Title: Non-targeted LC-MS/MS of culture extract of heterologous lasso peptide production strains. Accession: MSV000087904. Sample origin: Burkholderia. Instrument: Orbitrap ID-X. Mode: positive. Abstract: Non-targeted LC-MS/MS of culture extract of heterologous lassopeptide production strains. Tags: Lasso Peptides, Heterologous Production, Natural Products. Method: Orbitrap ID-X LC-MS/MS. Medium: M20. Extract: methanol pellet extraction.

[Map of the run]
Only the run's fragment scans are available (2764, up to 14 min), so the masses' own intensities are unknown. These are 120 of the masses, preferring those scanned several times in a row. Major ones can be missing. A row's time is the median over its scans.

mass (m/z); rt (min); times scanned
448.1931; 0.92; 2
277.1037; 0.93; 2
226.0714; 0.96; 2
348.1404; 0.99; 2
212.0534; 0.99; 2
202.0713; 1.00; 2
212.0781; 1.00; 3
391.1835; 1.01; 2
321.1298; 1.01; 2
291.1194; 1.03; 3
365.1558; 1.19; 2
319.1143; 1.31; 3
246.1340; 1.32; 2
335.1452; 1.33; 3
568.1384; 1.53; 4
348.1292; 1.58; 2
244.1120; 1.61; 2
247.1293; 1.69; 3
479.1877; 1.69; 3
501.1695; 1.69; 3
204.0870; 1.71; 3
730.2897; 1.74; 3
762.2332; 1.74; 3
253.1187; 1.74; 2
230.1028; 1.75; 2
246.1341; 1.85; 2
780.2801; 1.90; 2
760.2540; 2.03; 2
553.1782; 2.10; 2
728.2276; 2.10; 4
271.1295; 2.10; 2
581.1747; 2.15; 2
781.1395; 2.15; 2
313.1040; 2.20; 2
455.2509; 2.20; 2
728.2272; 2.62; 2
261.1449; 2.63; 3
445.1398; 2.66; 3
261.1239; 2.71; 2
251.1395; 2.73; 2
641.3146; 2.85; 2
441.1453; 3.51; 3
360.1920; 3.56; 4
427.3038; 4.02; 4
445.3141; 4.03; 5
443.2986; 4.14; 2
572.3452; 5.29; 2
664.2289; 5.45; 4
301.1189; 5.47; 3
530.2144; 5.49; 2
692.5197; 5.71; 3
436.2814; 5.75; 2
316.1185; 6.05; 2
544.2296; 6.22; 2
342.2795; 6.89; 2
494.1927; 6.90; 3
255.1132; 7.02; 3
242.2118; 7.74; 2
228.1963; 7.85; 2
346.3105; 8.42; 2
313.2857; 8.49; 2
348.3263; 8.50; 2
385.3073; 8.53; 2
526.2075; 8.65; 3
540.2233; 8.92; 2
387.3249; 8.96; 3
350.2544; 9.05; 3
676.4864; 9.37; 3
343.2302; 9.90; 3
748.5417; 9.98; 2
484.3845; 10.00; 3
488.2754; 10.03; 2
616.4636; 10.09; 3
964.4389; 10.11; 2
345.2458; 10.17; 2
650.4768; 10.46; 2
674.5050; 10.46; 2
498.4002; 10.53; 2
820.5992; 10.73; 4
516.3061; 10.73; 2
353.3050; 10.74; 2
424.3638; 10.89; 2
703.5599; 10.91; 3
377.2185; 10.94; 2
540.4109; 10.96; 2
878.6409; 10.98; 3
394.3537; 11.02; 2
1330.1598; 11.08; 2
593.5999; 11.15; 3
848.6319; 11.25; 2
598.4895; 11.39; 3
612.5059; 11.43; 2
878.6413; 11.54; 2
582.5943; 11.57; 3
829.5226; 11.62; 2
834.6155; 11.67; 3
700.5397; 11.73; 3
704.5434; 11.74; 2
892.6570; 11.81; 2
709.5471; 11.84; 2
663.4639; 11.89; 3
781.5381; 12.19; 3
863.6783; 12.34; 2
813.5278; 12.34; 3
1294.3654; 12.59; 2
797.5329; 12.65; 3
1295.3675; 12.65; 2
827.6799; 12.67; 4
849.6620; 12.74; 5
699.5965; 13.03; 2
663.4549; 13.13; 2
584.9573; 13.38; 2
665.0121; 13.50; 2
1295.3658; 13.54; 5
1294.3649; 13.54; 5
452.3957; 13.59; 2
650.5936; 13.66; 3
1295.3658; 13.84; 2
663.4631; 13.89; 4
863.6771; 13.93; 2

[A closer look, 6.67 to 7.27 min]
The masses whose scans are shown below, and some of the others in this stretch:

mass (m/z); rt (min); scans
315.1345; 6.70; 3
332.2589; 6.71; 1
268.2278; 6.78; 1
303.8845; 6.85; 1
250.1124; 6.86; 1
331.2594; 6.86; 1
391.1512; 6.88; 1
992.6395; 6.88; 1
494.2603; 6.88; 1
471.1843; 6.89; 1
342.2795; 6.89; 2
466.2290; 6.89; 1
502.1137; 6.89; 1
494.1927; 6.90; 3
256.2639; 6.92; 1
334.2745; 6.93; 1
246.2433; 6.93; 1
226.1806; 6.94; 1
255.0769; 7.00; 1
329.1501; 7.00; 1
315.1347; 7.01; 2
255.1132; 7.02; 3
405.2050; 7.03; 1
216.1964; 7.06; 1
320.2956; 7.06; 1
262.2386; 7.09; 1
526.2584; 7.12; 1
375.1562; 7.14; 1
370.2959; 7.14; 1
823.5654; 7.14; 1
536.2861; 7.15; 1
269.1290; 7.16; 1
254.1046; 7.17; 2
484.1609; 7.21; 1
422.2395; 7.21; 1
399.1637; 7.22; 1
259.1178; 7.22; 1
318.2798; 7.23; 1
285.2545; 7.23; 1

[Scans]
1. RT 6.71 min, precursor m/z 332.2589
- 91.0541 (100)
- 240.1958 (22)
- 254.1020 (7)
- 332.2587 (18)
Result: Composition C21H34NO2+; not identified further.
Assigned peaks:
91.0541 C7H7+
240.1958 C14H26NO2+ loss of C7H8
332.2587 C21H34NO2+ precursor

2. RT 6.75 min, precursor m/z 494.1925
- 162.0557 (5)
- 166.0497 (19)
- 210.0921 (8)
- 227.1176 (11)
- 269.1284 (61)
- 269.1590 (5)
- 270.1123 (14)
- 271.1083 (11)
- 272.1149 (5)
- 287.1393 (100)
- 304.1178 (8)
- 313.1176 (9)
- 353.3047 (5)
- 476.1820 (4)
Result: Candidate ion formulas, none certain: C26H28N3O7+, score 0.60. Top candidate: [M+H]+ of C26H27N3O7. Assuming C26H28N3O7+: assigned product ions: 476.1820 C26H26N3O6+, 313.1176 C17H17N2O4+, 304.1178 C16H18NO5+, 287.1393 C16H19N2O3+, 271.1083 C15H15N2O3+, 270.1123 C16H16NO3+, 269.1284 C16H17N2O2+, 227.1176 C14H15N2O+, 210.0921 C14H12NO+, 166.0497 C8H8NO3+, 162.0557 C9H8NO2+. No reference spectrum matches.

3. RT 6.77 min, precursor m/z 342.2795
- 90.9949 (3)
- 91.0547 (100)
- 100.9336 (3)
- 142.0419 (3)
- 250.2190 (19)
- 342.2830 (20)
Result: Best ion formula, uncertain: C23H36NO+.
Assigned peaks:
91.0547 C7H7+
342.2830 C23H36NO+ precursor

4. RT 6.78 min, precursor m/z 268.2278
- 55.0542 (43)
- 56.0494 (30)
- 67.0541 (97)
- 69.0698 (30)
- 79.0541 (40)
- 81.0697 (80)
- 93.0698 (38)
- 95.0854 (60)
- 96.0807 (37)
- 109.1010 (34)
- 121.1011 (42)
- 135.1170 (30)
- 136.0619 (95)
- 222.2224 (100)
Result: Composition C16H30NO2+; not identified further.
Assigned peaks:
55.0542 C4H7+
56.0494 C3H6N+
67.0541 C5H7+
69.0698 C5H9+ loss of C11H21NO2
79.0541 C6H7+ loss of C10H23NO2
81.0697 C6H9+ loss of C10H21NO2
93.0698 C7H9+ loss of C9H21NO2
95.0854 C7H11+ loss of C9H19NO2
96.0807 C6H10N+ loss of C10H20O2
109.1010 C8H13+ loss of C8H17NO2
121.1011 C9H13+ loss of C7H17NO2
135.1170 C10H15+ loss of C6H15NO2
222.2224 C15H28N+ loss of CH2O2

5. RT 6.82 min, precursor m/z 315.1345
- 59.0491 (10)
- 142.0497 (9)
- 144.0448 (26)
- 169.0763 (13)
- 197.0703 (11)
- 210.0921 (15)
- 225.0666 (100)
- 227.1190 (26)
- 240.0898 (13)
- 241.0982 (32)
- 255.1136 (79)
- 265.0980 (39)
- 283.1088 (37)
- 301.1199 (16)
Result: Likely DMCM, CCc1c(C(=O)OC)ncc2[nH]c3cc(OC)c(OC)cc3c12 (C17H18N2O4, [M+H]+). Likely class: Indoles and derivatives.
Chance of each structure for C17H18N2O4 [M+H]+:
DMCM, CCc1c(C(=O)OC)ncc2[nH]c3cc(OC)c(OC)cc3c12: 0.88
none of these: 0.12
Assigned peaks:
59.0491 C3H7O+
142.0497 C6H8NO3+ loss of C11H11NO
144.0448 C9H6NO+ loss of C8H13NO3
169.0763 C11H9N2+ loss of C6H10O4
197.0703 C12H9N2O+ loss of C5H10O3
210.0921 C14H12NO+ loss of C3H7NO3
225.0666 C13H9N2O2+ loss of C4H10O2
240.0898 C14H12N2O2+•
241.0982 C14H13N2O2+ loss of C3H6O2
255.1136 C15H15N2O2+ loss of C2H4O2
265.0980 C16H13N2O2+
283.1088 C16H15N2O3+ loss of CH4O

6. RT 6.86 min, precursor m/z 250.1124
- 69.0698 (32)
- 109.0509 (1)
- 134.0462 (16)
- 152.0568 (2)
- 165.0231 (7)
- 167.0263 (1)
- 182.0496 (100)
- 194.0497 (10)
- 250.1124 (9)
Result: C11H16N5S+; most likely C11H15N5S as [M+H]+. No structure assigned. Likely class: Imidazopyrimidines.
Chance of each structure for C11H15N5S [M+H]+:
N-(3-methylbut-2-enyl)-2-methylsulfanyl-7H-purin-6-amine, CSc1nc(NCC=C(C)C)c2[nH]cnc2n1: 0.34
none of these: 0.66
Assigned peaks:
69.0698 C5H9+ loss of C6H7N5S
134.0462 C5H4N5+ loss of C6H12S
165.0231 C6H5N4S+ loss of C5H11N
182.0496 C6H8N5S+ loss of C5H8
194.0497 C7H8N5S+ loss of C4H8
250.1124 C11H16N5S+ precursor

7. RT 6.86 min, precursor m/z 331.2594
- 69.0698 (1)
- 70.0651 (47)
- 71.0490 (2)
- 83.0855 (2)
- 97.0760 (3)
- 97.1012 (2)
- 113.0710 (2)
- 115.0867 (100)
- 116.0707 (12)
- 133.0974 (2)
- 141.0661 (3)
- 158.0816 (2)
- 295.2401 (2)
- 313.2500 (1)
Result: [M+H]+ of C17H34N2O4. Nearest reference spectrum 3-hydroxylauroyl ornithine, CCCCCCCCCC(O)CC(=O)NC(CCCN)C(=O)O; the fit is partial, so an isomer is as likely. The spectrum does not place double bonds or branches.
Assigned peaks:
69.0698 C5H9+
70.0651 C4H8N+
83.0855 C6H11+
97.1012 C7H13+
113.0710 C5H9N2O+
115.0867 C5H11N2O+
116.0707 C5H10NO2+
133.0974 C5H13N2O2+ loss of C12H22O2

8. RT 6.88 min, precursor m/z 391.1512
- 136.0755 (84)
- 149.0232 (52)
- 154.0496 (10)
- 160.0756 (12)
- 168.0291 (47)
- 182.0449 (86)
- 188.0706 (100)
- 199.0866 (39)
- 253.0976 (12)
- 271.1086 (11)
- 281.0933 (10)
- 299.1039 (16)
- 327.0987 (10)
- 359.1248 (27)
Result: Neutral losses: CH4O to 359.1248, C8H13NO5 to 188.0706. Small ions: 154.0496 C7H8NO3+, 136.0755 C8H10NO+. Possible markers: 136.0755 (tyrosine immonium). Candidate ion formulas, none certain: C19H23N2O7+, score 0.31. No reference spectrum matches.

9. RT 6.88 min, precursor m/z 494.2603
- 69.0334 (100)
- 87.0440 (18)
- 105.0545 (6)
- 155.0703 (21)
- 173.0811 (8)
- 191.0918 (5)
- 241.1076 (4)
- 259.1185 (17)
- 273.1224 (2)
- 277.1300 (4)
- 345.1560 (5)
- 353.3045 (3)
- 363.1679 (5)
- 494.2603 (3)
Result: C22H40NO11+; most likely C22H36O11 as [M+NH4]+. No structure assigned.
Chance of each structure for C22H36O11 [M+NH4]+:
CCOC(=O)CC(C)OC(=O)CC(C)OC(=O)CC(C)OC(=O)CC(C)OC(=O)CC(C)O (in silico): 0.22
none of these: 0.78
Assigned peaks:
69.0334 C4H5O+
87.0440 C4H7O2+
105.0545 C4H9O3+
155.0703 C8H11O3+
173.0811 C8H13O4+
191.0918 C8H15O5+
259.1185 C12H19O6+
494.2603 C22H40NO11+ precursor

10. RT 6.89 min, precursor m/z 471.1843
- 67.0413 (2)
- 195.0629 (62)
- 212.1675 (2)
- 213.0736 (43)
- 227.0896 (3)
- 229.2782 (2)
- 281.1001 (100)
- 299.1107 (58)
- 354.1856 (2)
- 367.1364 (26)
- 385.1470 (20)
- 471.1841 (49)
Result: Likely CC(O)CC(=O)OC(C)CC(=O)OC(C)CC(=O)OC(C)CC(=O)OC(C)CC(=O)O (C20H32O11, [M+Na]+). Likely class: Carboxylic acids and derivatives.
Chance of each structure for C20H32O11 [M+Na]+:
CC(O)CC(=O)OC(C)CC(=O)OC(C)CC(=O)OC(C)CC(=O)OC(C)CC(=O)O: 0.78
none of these: 0.22
Assigned peaks:
195.0629 C8H12NaO4+
213.0736 C8H14NaO5+
281.1001 C12H18NaO6+ loss of C8H14O5
299.1107 C12H20NaO7+ loss of C8H12O4
367.1364 C16H24NaO8+ loss of C4H8O3
385.1470 C16H26NaO9+ loss of C4H6O2
471.1841 C20H32NaO11+ precursor

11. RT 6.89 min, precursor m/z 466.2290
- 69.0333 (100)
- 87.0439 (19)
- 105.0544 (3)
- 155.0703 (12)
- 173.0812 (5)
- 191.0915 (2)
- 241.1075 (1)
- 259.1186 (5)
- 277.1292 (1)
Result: Comes out with scan 10, and together they fit one molecule, C20H32O11, as [M+Na]+ there and [M+NH4]+ here. [M+NH4]+ of C20H32O11; best candidate, uncertain: CC(O)CC(=O)OC(C)CC(=O)OC(C)CC(=O)OC(C)CC(=O)OC(C)CC(=O)O. Likely class: Carboxylic acids and derivatives.
Chance of each structure for C20H32O11 [M+NH4]+:
CC(O)CC(=O)OC(C)CC(=O)OC(C)CC(=O)OC(C)CC(=O)OC(C)CC(=O)O: 0.68
none of these: 0.32
Assigned peaks:
69.0333 C4H5O+
87.0439 C4H7O2+
155.0703 C8H11O3+
173.0812 C8H13O4+
259.1186 C12H19O6+

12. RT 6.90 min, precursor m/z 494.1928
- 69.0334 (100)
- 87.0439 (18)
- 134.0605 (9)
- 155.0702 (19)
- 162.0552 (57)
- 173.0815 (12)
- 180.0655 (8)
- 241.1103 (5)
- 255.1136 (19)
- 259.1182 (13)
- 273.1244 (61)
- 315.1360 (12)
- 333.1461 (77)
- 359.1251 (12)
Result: Small ions: 155.0702 C8H11O3+, 87.0439 C4H7O2+, 69.0334 C4H5O+. Candidate ion formulas, none certain: C26H28N3O7+, score 0.28. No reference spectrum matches.

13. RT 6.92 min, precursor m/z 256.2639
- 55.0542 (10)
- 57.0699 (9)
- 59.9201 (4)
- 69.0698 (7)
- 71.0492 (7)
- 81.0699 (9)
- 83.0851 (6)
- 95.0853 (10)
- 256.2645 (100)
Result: Composition C16H34NO+; not identified further.
Assigned peaks:
55.0542 C4H7+
57.0699 C4H9+ loss of C12H25NO
69.0698 C5H9+ loss of C11H25NO
71.0492 C4H7O+ loss of C12H27N
81.0699 C6H9+
83.0851 C6H11+ loss of C10H23NO
95.0853 C7H11+
256.2645 C16H34NO+ precursor

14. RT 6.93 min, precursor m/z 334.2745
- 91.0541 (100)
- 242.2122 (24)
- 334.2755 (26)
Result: C21H36NO2+; most likely C21H36NO2 as [M]+. No structure assigned.
Chance of each structure for C21H36NO2 [M]+:
C[N+](C)(CCCCCCCCCCCC(=O)O)Cc1ccccc1 (in silico): 0.23
none of these: 0.77
Assigned peaks:
91.0541 C7H7+
242.2122 C14H28NO2+ loss of C7H8
334.2755 C21H36NO2+ precursor

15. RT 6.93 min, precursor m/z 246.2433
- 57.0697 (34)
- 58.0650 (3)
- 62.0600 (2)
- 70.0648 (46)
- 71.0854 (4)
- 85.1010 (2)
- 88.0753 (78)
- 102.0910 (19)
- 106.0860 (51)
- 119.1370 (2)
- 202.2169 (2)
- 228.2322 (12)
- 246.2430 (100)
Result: Composition C14H32NO2+; not identified further.
Assigned peaks:
57.0697 C4H9+ loss of C10H23NO2
71.0854 C5H11+ loss of C9H21NO2
228.2322 C14H30NO+ loss of H2O
246.2430 C14H32NO2+ precursor

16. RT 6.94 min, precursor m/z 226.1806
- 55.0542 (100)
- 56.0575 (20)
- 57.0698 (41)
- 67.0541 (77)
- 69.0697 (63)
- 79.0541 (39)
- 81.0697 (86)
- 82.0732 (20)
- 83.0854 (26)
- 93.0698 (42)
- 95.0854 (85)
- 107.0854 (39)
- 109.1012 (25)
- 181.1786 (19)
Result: Composition C13H24NO2+; not identified further.
Assigned peaks:
55.0542 C4H7+ loss of C9H17NO2
57.0698 C4H9+ loss of C9H15NO2
67.0541 C5H7+ loss of C8H17NO2
69.0697 C5H9+ loss of C8H15NO2
79.0541 C6H7+ loss of C7H17NO2
81.0697 C6H9+ loss of C7H15NO2
83.0854 C6H11+ loss of C7H13NO2
93.0698 C7H9+ loss of C6H15NO2
95.0854 C7H11+ loss of C6H13NO2
107.0854 C8H11+ loss of C5H13NO2
109.1012 C8H13+ loss of C5H11NO2

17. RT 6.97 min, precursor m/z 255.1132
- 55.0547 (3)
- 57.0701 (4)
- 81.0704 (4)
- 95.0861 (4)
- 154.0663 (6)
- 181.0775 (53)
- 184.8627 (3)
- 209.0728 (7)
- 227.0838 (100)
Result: Composition C15H15N2O2+; not identified further. This scan alone may not settle the call. Some main peaks are unassigned, so the spectrum may be mixed.

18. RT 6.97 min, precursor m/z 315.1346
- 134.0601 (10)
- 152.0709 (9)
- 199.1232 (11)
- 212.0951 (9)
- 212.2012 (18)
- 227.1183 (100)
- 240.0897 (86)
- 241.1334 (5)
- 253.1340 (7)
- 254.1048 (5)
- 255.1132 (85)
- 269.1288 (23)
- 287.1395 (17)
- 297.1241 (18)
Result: C17H19N2O4+; most likely C17H18N2O4 as [M+H]+. No structure assigned.
Assigned peaks:
134.0601 C8H8NO+ loss of C9H11NO3
152.0709 C8H10NO2+ loss of C9H9NO2
199.1232 C13H15N2+ loss of C4H4O4
227.1183 C14H15N2O+ loss of C3H4O3
240.0897 C14H12N2O2+•
241.1334 C15H17N2O+ loss of C2H2O3
253.1340 C16H17N2O+ loss of CH2O3
255.1132 C15H15N2O2+ loss of C2H4O2
269.1288 C16H17N2O2+ loss of CH2O2
287.1395 C16H19N2O3+ loss of CO
297.1241 C17H17N2O3+ loss of H2O

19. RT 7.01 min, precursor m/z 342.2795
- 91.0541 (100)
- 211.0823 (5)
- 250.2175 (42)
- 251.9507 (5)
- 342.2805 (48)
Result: C23H36NO+; most likely C23H35NO as [M+H]+. No structure assigned.
Assigned peaks:
91.0541 C7H7+
250.2175 C16H28NO+ loss of C7H8
342.2805 C23H36NO+ precursor

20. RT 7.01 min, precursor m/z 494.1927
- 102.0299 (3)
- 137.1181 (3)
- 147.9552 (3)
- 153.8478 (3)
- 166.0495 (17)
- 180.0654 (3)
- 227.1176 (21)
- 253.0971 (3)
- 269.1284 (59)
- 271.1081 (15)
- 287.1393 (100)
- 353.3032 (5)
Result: Candidate ion formulas, none certain: C26H28N3O7+, score 0.45. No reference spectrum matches.

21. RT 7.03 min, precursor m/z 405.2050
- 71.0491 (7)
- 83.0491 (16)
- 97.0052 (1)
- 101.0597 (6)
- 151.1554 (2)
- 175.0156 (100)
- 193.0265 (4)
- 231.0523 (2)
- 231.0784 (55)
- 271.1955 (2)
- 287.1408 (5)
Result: Small ions: 101.0597 C5H9O2+, 83.0491 C5H7O+, 71.0491 C4H7O+. Candidate ion formulas, none certain: C19H34O7P+, score 0.38; C24H30NaO4+, score 0.11. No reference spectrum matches.

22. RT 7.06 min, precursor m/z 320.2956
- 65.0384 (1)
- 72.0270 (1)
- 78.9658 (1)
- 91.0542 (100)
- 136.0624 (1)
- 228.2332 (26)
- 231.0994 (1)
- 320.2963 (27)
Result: C21H38NO+; most likely C21H38NO as [M]+. No structure assigned. Likely class: Benzene and substituted derivatives.
Assigned peaks:
91.0542 C7H7+
320.2963 C21H38NO+ precursor

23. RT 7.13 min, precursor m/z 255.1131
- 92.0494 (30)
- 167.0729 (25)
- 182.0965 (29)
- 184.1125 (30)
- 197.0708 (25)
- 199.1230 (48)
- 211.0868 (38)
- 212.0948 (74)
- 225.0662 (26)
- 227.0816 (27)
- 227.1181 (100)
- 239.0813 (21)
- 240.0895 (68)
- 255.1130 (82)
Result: Composition C15H15N2O2+; not identified further.
Assigned peaks:
92.0494 C6H6N+ loss of C9H9NO2
167.0729 C12H9N+•
182.0965 C13H12N+ loss of C2H3NO2
184.1125 C13H14N+ loss of C2HNO2
197.0708 C12H9N2O+ loss of C3H6O
199.1230 C13H15N2+ loss of C2O2
211.0868 C13H11N2O+ loss of C2H4O
212.0948 C13H12N2O+•
225.0662 C13H9N2O2+ loss of C2H6
227.0816 C13H11N2O2+ loss of C2H4
227.1181 C14H15N2O+ loss of CO
239.0813 C14H11N2O2+ loss of CH4
240.0895 C14H12N2O2+•
255.1130 C15H15N2O2+ precursor

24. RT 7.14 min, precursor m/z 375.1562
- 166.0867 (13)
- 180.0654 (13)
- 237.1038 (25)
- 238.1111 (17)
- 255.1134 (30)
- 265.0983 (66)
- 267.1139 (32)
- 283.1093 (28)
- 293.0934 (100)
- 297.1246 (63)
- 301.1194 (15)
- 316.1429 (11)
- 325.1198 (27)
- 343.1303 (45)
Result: Neutral losses: CH4O to 343.1303. Small ions: 166.0867 C9H12NO2+. No confident formula. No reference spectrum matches.

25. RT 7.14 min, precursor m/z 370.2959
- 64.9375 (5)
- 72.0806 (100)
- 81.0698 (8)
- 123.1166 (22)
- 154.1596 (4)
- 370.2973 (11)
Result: Composition C21H40NO4+; not identified further. Likely class: Fatty Acyls.
Assigned peaks:
72.0806 C4H10N+
81.0698 C6H9+
123.1166 C9H15+
154.1596 C10H20N+
370.2973 C21H40NO4+ precursor

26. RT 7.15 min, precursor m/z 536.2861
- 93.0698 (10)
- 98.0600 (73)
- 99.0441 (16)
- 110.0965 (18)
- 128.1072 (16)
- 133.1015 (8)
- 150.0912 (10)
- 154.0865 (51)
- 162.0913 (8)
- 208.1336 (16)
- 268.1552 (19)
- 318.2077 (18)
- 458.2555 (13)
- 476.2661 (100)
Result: Tentatively Thailanstatin A, CC(=O)OC(C)C=CC(=O)NC1CC(C)C(CC=C(C)C=CC2OC(CC(=O)O)CC3(CO3)C2O)OC1C or a related isomer (C28H41NO9, [M+H]+).
Chance of each structure for C28H41NO9 [M+H]+:
Thailanstatin A, CC(=O)OC(C)C=CC(=O)NC1CC(C)C(CC=C(C)C=CC2OC(CC(=O)O)CC3(CO3)C2O)OC1C: 0.35
none of these: 0.65
Assigned peaks:
93.0698 C7H9+
98.0600 C5H8NO+
99.0441 C5H7O2+
110.0965 C7H12N+
128.1072 C7H14NO+
133.1015 C10H13+
150.0912 C9H12NO+
154.0865 C8H12NO2+
162.0913 C10H12NO+
208.1336 C12H18NO2+
268.1552 C14H22NO4+
318.2077 C19H28NO3+
458.2555 C26H36NO6+ loss of C2H6O3
476.2661 C26H38NO7+ loss of C2H4O2

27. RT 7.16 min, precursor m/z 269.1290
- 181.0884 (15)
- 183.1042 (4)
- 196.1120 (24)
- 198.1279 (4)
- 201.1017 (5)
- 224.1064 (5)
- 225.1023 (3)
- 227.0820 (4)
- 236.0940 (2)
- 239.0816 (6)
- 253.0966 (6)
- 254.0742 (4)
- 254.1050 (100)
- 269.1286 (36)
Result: C16H17N2O2+; most likely C16H16N2O2 as [M+H]+. No structure assigned.
Chance of each structure for C16H16N2O2 [M+H]+:
C=C1C=C(C)c2cc3c(C)cc(O)nc3c(O)c2N1C: 0.17
3-(1-methylindol-3-yl)-4-propan-2-ylpyrrole-2,5-dione, CC(C)C1=C(c2cn(C)c3ccccc23)C(=O)NC1=O: 0.11
CC1=C(C)CC2=C(C1)C(=O)c1nc(C)c(C)nc1C2=O: 0.07
CC1CC2C(=O)NC(=O)C2c2c1c1ccccc1n2C: 0.04
none of these: 0.61
Assigned peaks:
181.0884 C13H11N+•
196.1120 C14H14N+ loss of C2H3NO2
198.1279 C14H16N+ loss of C2HNO2
201.1017 C12H13N2O+ loss of C4H4O
224.1064 C15H14NO+ loss of CH3NO
239.0816 C14H11N2O2+ loss of C2H6
253.0966 C15H13N2O2+ loss of CH4
254.1050 C15H14N2O2+•
269.1286 C16H17N2O2+ precursor

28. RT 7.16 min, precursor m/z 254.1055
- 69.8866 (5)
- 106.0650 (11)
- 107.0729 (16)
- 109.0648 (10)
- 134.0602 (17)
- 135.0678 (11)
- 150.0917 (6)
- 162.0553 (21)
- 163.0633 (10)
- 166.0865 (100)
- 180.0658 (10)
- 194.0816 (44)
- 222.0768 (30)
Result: Small ions: 150.0917 C9H12NO+, 109.0648 C7H9O+, 106.0650 C7H8N+. No confident formula. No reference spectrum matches.

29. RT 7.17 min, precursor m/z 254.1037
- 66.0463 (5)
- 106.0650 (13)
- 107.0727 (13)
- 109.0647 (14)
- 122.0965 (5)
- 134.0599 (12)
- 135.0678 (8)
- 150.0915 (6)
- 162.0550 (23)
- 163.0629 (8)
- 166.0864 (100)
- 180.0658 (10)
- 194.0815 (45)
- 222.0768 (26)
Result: Neutral losses: CH4O to 222.0768, C2H4O2 to 194.0815. Candidate ion formulas, none certain: C12H16NO5+, score 0.53. Assuming C12H16NO5+: fragment formulas: 222.0768 C11H12NO4+, 194.0815 C10H12NO3+, 180.0658 C9H10NO3+, 166.0864 C9H12NO2+, 162.0550 C9H8NO2+, 150.0915 C9H12NO+, 134.0599 C8H8NO+, 122.0965 C8H12N+, 109.0647 C7H9O+, 106.0650 C7H8N+. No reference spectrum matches. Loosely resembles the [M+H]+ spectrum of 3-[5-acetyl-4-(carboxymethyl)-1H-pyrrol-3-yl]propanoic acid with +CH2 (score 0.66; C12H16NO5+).

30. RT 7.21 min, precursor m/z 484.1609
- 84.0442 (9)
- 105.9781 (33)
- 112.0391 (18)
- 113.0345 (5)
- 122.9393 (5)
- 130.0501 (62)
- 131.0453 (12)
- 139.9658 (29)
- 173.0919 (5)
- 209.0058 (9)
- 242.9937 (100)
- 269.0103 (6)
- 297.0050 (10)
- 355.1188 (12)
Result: Neutral losses: C5H7NO3 to 355.1188. Small ions: 173.0919 C7H13N2O3+, 130.0501 C5H8NO3+, 113.0345 C4H5N2O2+, 112.0391 C5H6NO2+, 84.0442 C4H6NO+. No confident formula. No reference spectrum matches.

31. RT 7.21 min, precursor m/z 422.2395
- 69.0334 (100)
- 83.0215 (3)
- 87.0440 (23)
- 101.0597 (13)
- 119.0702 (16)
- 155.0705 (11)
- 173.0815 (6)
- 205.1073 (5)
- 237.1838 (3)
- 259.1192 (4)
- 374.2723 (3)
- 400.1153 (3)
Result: Best ion formula, uncertain: C19H36NO9+.
Assigned peaks:
69.0334 C4H5O+
87.0440 C4H7O2+
101.0597 C5H9O2+
119.0702 C5H11O3+
155.0705 C8H11O3+
173.0815 C8H13O4+
205.1073 C9H17O5+

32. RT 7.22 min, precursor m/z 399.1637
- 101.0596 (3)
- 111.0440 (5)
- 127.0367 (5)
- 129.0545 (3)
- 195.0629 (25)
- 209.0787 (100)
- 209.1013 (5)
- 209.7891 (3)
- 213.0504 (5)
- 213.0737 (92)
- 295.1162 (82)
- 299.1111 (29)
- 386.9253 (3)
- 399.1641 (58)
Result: C17H28NaO9+; most likely C17H28O9 as [M+Na]+. No structure assigned. Likely class: Carboxylic acids and derivatives.
Chance of each structure for C17H28O9 [M+Na]+:
COC(=O)CC(C)OC(=O)CC(C)OC(=O)CC(C)OC(=O)CC(C)O (in silico): 0.20
none of these: 0.80
Assigned peaks:
111.0440 C6H7O2+
127.0367 C4H8NaO3+
195.0629 C8H12NaO4+
209.0787 C9H14NaO4+ loss of C8H14O5
209.1013 C8H17O6+ loss of C9H11NaO3
213.0737 C8H14NaO5+ loss of C9H14O4
399.1641 C17H28NaO9+ precursor

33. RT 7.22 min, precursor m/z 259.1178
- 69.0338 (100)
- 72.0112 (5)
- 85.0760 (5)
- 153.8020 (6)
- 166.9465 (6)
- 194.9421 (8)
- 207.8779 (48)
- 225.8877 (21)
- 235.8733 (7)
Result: Best ion formula, uncertain: C12H19O6+.
Chance of each structure for C12H18O6 [M+H]+:
CC=CC(=O)OCC(O)C(O)COC(=O)C=CC: 0.14
C=C(C)C(=O)OCC(O)C(O)COC(=O)C(=C)C: 0.13
none of these: 0.73
Assigned peaks:
69.0338 C4H5O+ loss of C8H14O5

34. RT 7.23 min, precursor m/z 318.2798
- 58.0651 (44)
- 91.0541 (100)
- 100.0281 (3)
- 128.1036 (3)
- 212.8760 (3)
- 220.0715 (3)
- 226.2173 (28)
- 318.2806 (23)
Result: Composition C21H36NO+; not identified further. Likely class: Benzene and substituted derivatives.
Assigned peaks:
58.0651 C3H8N+
91.0541 C7H7+
226.2173 C14H28NO+ loss of C7H8
318.2806 C21H36NO+ precursor

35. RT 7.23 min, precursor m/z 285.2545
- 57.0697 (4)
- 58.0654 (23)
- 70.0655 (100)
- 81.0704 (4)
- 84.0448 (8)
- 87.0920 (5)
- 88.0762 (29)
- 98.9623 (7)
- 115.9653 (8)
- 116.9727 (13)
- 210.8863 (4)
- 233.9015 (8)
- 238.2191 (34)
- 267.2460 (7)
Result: Composition C16H33N2O2+; not identified further.
Assigned peaks:
58.0654 C3H8N+
70.0655 C4H8N+
84.0448 C4H6NO+
87.0920 C4H11N2+ loss of C12H22O2
88.0762 C4H10NO+ loss of C12H23NO

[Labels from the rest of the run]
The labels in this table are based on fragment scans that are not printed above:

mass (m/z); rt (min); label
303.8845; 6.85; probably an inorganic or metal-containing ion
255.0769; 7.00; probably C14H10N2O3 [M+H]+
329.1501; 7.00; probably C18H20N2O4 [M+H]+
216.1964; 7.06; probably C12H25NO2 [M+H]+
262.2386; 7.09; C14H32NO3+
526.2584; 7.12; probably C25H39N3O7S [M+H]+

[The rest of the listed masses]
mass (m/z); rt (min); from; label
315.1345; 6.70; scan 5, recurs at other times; likely DMCM, C17H18N2O4 [M+H]+ (perhaps background, or a peak's tail)
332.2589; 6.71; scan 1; C21H34NO2+
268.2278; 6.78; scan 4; C16H30NO2+
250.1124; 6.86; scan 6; probably C11H15N5S [M+H]+
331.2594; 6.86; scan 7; tentatively 3-hydroxylauroyl ornithine or an isomer, C17H34N2O4 [M+H]+
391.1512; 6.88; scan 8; not assigned
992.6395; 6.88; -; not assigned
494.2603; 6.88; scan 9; probably C22H36O11 [M+NH4]+
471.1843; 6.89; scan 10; likely CC(O)CC(=O)OC(C)CC(=O)OC(C)CC(=O)OC(C)CC(=O)OC(C)CC(=O)O, C20H32O11 [M+Na]+
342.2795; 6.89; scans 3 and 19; probably C23H35NO [M+H]+
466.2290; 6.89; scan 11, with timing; probably [M+NH4]+ of the molecule that gives 471.1843 (C20H32O11)
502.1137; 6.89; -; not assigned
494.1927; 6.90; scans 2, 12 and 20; not assigned
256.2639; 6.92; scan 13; C16H34NO+
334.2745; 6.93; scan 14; probably C21H36NO2 [M]+
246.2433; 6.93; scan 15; C14H32NO2+
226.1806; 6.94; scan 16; C13H24NO2+
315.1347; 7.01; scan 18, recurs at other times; probably C17H18N2O4 [M+H]+ (perhaps background, or a peak's tail)
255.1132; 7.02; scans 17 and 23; probably C15H15N2O2+ (the spectrum may be mixed)
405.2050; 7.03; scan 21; not assigned
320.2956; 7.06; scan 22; probably C21H38NO [M]+
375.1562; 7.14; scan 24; not assigned
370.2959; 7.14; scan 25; C21H40NO4+
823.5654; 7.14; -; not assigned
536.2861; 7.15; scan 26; tentatively Thailanstatin A or an isomer, C28H41NO9 [M+H]+
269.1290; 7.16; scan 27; probably C16H16N2O2 [M+H]+
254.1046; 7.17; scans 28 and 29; not assigned
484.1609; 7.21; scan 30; not assigned
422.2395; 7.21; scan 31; tentatively C19H36NO9+
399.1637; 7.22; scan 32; probably C17H28O9 [M+Na]+
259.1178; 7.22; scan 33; tentatively C12H19O6+
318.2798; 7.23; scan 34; C21H36NO+
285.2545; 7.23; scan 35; C16H33N2O2+

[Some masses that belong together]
- At 6.89 min, 2 masses probably come from one molecule, likely CC(O)CC(=O)OC(C)CC(=O)OC(C)CC(=O)OC(C)CC(=O)OC(C)CC(=O)O (C20H32O11): 471.1843 [M+Na]+ and 466.2290 [M+NH4]+.